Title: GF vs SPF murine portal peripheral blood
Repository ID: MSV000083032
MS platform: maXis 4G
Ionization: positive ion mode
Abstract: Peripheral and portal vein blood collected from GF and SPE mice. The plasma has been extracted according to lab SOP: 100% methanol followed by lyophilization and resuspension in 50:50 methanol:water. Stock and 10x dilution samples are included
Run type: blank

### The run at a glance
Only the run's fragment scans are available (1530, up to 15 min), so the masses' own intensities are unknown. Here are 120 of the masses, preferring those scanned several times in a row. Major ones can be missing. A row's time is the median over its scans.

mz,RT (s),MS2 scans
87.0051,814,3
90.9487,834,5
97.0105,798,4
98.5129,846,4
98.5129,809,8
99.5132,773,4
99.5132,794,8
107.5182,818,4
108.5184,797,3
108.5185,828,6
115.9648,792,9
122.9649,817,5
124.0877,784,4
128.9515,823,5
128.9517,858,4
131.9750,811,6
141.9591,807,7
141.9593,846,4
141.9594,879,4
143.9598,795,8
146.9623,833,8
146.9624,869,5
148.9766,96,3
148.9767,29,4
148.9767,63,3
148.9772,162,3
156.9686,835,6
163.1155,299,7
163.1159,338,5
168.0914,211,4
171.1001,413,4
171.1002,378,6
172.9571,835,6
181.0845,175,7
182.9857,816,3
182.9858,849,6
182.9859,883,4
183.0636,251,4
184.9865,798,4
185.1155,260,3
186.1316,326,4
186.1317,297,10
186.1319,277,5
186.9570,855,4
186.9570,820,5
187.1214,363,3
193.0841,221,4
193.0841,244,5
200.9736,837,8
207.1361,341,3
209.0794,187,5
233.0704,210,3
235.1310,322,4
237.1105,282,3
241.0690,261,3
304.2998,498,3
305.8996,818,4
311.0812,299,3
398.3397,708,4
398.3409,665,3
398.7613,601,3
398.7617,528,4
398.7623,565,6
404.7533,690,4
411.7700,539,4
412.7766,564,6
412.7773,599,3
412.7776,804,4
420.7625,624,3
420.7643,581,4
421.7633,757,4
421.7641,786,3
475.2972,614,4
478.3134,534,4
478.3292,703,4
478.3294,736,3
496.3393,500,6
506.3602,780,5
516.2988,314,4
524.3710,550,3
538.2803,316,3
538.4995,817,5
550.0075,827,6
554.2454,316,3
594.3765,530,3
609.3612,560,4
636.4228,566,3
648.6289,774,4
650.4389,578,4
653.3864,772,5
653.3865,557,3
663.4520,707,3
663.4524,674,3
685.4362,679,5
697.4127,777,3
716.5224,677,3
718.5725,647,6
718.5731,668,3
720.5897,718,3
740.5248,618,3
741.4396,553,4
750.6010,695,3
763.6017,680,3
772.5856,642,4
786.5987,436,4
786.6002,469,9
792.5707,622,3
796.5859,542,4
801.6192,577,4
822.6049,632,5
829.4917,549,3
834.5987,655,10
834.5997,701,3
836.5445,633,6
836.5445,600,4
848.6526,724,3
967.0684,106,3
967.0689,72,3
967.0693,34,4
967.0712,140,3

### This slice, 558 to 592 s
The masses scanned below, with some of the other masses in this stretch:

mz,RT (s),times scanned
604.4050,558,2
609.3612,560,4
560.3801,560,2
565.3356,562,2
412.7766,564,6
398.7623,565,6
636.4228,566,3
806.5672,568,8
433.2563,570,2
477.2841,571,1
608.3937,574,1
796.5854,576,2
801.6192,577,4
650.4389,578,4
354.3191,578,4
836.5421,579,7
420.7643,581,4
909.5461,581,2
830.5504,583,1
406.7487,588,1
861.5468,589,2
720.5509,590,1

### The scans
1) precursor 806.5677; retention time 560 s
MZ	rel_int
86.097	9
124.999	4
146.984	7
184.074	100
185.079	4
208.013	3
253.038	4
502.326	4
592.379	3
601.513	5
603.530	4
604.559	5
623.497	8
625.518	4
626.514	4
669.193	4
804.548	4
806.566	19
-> Likely the lipid PC 38:6 (C46H80NO8P, [M+H]+). (p = 0.77).
Fragment ions: m/z 86.097 C5H12N+; m/z 184.074 C5H15NO4P+; m/z 806.566 C46H81NO8P+ (precursor)

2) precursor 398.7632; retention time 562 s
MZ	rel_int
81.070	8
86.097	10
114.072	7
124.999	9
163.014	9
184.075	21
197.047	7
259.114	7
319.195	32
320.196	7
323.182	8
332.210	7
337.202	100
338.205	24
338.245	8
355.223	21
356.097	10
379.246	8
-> Formula: undetermined. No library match.

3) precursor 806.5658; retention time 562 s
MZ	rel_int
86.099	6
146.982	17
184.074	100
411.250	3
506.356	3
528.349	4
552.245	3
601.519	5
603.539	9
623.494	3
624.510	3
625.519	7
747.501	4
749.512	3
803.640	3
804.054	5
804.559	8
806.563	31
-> Likely the lipid PC 38:6 (C46H80NO8P, [M+H]+). This scan alone may not settle the call. (p = 0.71).
Fragment ions: m/z 184.074 C5H15NO4P+; m/z 528.349 C28H51NO6P+; m/z 603.539 C39H71O4+

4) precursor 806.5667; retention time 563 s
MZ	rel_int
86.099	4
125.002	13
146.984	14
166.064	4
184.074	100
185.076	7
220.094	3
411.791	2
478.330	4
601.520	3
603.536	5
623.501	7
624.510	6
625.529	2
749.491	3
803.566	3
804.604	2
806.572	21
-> Likely formula C46H80NO8P ([M+H]+, ion C46H81NO8P+). (p = 0.86). Class: Glycerophospholipids.
Fragment ions: m/z 166.064 C5H13NO3P+; m/z 184.074 C5H15NO4P+; m/z 603.536 C39H71O4+; m/z 806.572 C46H81NO8P+ (precursor)

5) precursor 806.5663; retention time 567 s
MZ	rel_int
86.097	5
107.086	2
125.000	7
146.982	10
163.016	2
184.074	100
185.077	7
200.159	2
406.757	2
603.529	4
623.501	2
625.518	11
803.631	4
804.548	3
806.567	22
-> Likely formula C46H80NO8P ([M+H]+, ion C46H81NO8P+). This scan alone may not settle the call. (p = 0.85).
Fragment ions: m/z 86.097 C5H12N+; m/z 125.000 C2H6O4P+; m/z 184.074 C5H15NO4P+; m/z 806.567 C46H81NO8P+ (precursor)

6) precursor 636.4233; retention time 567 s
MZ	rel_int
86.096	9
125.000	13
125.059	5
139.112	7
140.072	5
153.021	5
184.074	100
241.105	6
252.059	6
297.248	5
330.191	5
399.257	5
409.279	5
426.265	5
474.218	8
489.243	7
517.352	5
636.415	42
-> Likely the lipid PC 24:1;O (C32H62NO9P, [M+H]+). (p = 0.75).
Fragment ions: m/z 86.096 C5H12N+; m/z 125.000 C2H6O4P+; m/z 139.112 C9H15O+; m/z 140.072 C7H10NO2+; m/z 184.074 C5H15NO4P+; m/z 426.265 C19H41NO7P+; m/z 517.352 C24H54O9P+

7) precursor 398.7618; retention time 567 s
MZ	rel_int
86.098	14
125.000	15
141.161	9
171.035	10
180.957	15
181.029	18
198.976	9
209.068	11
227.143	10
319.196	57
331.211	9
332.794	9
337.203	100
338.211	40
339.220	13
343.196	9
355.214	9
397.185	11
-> Formula: undetermined. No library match.

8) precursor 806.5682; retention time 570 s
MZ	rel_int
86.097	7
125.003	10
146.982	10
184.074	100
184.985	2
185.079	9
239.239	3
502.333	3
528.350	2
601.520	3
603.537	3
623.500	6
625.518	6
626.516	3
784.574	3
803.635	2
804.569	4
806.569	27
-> Likely formula C46H80NO8P ([M+H]+, ion C46H81NO8P+). (p = 0.88). Class: Glycerophospholipids. This scan alone may not settle the call.
Fragment ions: m/z 86.097 C5H12N+; m/z 184.074 C5H15NO4P+; m/z 806.569 C46H81NO8P+ (precursor)

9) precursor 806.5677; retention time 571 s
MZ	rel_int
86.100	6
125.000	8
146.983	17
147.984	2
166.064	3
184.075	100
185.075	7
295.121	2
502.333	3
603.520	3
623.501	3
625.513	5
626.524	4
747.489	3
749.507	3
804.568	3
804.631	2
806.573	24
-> Likely formula C46H80NO8P ([M+H]+, ion C46H81NO8P+). This scan alone may not settle the call. (p = 0.88).
Fragment ions: m/z 184.075 C5H15NO4P+; m/z 806.573 C46H81NO8P+ (precursor)

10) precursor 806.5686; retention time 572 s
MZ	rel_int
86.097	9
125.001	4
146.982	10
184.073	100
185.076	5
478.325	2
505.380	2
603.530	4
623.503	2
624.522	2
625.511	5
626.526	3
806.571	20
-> Likely formula C46H80NO8P ([M+H]+, ion C46H81NO8P+). (p = 0.88).
Fragment ions: m/z 86.097 C5H12N+; m/z 125.001 C2H6O4P+; m/z 184.073 C5H15NO4P+; m/z 806.571 C46H81NO8P+ (precursor)

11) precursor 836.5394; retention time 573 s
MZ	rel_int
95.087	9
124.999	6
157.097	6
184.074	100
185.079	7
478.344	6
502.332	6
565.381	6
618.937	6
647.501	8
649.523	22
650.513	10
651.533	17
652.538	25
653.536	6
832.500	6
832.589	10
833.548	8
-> Tentatively the lipid PS 40:6 (C46H78NO10P, [M+H]+). (p = 0.65).
Fragment ions: m/z 95.087 C7H11+; m/z 184.074 C5H15NO4P+; m/z 502.332 C26H49NO6P+; m/z 653.536 C39H73O7+

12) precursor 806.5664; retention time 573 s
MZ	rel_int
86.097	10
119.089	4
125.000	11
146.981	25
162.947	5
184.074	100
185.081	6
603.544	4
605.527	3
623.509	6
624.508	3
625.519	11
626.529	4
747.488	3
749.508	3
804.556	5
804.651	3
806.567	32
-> Likely formula C46H80NO8P ([M+H]+, ion C46H81NO8P+). (p = 0.91). Class: Glycerophospholipids.
Fragment ions: m/z 86.097 C5H12N+; m/z 125.000 C2H6O4P+; m/z 184.074 C5H15NO4P+; m/z 623.509 C41H67O4+; m/z 806.567 C46H81NO8P+ (precursor)

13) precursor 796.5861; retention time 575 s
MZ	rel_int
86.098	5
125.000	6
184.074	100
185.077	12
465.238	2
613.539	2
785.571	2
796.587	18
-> Composition C45H83NO8P+; not identified further. (p = 1.00).
Fragment ions: m/z 86.098 C5H12N+; m/z 125.000 C2H6O4P+; m/z 184.074 C5H15NO4P+; m/z 796.587 C45H83NO8P+ (precursor)

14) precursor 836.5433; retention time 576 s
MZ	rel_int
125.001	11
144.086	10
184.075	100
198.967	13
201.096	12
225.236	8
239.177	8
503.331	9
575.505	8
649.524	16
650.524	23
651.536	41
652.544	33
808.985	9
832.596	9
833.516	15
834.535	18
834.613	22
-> Lipid: PS 40:6 (C46H78NO10P, [M+H]+).
Fragment ions: m/z 503.331 C30H48O4P+; m/z 575.505 C37H67O4+

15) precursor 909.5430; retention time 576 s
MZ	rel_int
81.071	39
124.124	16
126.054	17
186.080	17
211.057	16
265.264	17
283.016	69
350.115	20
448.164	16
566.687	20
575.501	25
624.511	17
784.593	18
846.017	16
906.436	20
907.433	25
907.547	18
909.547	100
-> Ion formula probably C47H83NaO13P+. This ion alone may not settle the call.

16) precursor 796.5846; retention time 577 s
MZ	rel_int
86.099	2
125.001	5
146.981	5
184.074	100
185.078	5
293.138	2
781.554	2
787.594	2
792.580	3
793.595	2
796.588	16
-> Likely formula C45H82NO8P ([M+H]+, ion C45H83NO8P+). (p = 0.81).
Fragment ions: m/z 125.001 C2H6O4P+; m/z 184.074 C5H15NO4P+; m/z 796.588 C45H83NO8P+ (precursor)

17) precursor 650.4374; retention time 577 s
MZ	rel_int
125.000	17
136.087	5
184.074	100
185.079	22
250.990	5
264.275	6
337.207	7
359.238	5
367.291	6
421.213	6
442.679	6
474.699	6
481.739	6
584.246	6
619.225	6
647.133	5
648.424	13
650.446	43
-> Likely formula C33H64NO9P ([M+H]+, ion C33H65NO9P+). (p = 0.81). Class: Glycerophospholipids.
Fragment ions: m/z 125.000 C2H6O4P+; m/z 184.074 C5H15NO4P+; m/z 359.238 C19H36O4P+; m/z 650.446 C33H65NO9P+ (precursor)

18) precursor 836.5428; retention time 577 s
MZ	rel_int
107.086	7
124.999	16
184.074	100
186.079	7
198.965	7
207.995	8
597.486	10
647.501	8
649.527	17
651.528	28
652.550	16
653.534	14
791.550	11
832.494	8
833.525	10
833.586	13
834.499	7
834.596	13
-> Likely the lipid PS 40:6 (C46H78NO10P, [M+H]+). (p = 0.75).
Fragment ions: m/z 107.086 C8H11+; m/z 184.074 C5H15NO4P+; m/z 198.965 C3H4O8P+; m/z 652.550 C39H75NO4P+; m/z 791.550 C45H78NO8P+•

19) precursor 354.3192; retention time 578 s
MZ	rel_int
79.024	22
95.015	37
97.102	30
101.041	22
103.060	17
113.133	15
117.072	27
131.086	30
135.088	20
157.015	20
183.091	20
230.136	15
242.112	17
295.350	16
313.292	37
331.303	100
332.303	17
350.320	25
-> Formula: undetermined. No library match.

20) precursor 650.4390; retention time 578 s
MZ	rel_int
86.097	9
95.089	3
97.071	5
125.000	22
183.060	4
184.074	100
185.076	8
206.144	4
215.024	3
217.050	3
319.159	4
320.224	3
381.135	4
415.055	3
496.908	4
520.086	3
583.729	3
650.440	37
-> Likely formula C33H64NO9P ([M+H]+, ion C33H65NO9P+). (p = 0.84).
Fragment ions: m/z 86.097 C5H12N+; m/z 125.000 C2H6O4P+; m/z 184.074 C5H15NO4P+; m/z 650.440 C33H65NO9P+ (precursor)

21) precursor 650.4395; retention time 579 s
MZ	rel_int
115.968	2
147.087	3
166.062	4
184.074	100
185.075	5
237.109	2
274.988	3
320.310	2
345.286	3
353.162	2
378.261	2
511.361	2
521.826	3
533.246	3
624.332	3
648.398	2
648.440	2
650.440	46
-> Likely the lipid PC 25:1;O (C33H64NO9P, [M+H]+). (p = 0.75).
Fragment ions: m/z 184.074 C5H15NO4P+; m/z 650.440 C33H65NO9P+ (precursor)

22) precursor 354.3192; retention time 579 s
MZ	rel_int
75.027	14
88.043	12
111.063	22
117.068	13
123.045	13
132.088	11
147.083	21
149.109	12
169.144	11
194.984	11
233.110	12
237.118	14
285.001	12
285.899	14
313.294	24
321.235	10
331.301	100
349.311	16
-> Formula: undetermined. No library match.

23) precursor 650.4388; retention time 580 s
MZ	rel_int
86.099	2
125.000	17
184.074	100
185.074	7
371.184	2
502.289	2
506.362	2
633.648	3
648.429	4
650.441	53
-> Tentatively the lipid PC 25:1;O (C33H64NO9P, [M+H]+). (p = 0.52).
Fragment ions: m/z 125.000 C2H6O4P+; m/z 184.074 C5H15NO4P+; m/z 650.441 C33H65NO9P+ (precursor)

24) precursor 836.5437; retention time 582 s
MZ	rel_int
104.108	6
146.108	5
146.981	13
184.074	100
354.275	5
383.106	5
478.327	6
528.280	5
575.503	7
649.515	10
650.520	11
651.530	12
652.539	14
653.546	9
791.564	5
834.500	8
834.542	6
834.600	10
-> Likely the lipid PS 40:6 (C46H78NO10P, [M+H]+). (p = 0.75).
Fragment ions: m/z 104.108 C5H14NO+; m/z 146.981 C3HNO6+•; m/z 184.074 C5H15NO4P+; m/z 383.106 C21H20O5P+

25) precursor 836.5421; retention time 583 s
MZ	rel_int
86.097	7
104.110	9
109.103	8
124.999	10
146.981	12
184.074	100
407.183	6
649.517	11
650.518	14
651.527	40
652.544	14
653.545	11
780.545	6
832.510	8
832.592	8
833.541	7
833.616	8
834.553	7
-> Ion formula probably C44H80NNaO10P+. This ion alone may not settle the call. (p = 0.86).
Fragment ions: m/z 86.097 C5H12N+; m/z 146.981 C3HNO6+•

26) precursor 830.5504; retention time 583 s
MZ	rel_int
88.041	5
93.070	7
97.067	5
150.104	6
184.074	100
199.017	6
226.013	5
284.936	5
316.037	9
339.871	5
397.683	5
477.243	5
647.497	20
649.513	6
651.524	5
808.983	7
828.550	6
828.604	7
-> Ion formula probably C44H81NO11P+. This scan alone may not settle the call. (p = 0.88).
Fragment ions: m/z 88.041 C3H6NO2+; m/z 93.070 C7H9+; m/z 184.074 C5H15NO4P+; m/z 199.017 C8H8O4P+; m/z 226.013 C5H9NO7P+; m/z 316.037 C15H11NO5P+; m/z 651.524 C39H71O7+

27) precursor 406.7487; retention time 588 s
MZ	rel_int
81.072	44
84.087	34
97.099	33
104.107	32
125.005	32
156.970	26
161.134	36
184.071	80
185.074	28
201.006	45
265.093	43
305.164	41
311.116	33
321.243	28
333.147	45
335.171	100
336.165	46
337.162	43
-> Formula: undetermined. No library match.

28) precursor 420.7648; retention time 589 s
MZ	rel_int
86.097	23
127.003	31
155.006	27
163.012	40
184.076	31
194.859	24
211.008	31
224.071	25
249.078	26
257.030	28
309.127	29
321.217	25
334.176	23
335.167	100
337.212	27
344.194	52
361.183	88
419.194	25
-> Formula: undetermined. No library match.

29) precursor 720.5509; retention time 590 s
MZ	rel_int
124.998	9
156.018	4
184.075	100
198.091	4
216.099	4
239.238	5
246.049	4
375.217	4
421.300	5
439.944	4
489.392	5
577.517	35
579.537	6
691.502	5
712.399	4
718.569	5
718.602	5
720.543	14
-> Ion formula probably C39H79NO8P+. (p = 0.75).
Fragment ions: m/z 184.075 C5H15NO4P+; m/z 198.091 C13H12NO+; m/z 239.238 C16H31O+; m/z 579.537 C37H71O4+

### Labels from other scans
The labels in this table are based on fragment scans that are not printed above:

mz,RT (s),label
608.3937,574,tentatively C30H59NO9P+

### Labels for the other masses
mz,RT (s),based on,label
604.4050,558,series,"probably a PEG-type polymer or detergent, one of a series 44.026 Da apart in neutral mass"
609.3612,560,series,"probably a PEG-type polymer or detergent, one of a series 44.026 Da apart in neutral mass"
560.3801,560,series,"probably a PEG-type polymer or detergent, one of a series 44.026 Da apart in neutral mass"
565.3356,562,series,"probably a PEG-type polymer or detergent, one of a series 44.026 Da apart in neutral mass"
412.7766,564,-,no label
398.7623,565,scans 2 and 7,no label
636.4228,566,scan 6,"likely PC 24:1;O, C32H62NO9P [M+H]+"
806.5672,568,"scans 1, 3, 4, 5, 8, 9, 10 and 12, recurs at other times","likely PC 38:6, C46H80NO8P [M+H]+ (perhaps background, or a peak's tail)"
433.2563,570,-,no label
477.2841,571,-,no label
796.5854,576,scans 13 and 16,probably C45H82NO8P [M+H]+
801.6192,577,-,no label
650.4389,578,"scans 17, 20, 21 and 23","likely PC 25:1;O, C33H64NO9P [M+H]+"
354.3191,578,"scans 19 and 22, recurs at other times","no label (perhaps background, or a peak's tail)"
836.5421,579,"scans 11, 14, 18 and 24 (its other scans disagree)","PS 40:6, C46H78NO10P [M+H]+"
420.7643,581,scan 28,no label
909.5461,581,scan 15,tentatively C47H83NaO13P+
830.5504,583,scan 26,tentatively C44H81NO11P+
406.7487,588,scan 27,no label
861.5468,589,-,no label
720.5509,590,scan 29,tentatively C39H79NO8P+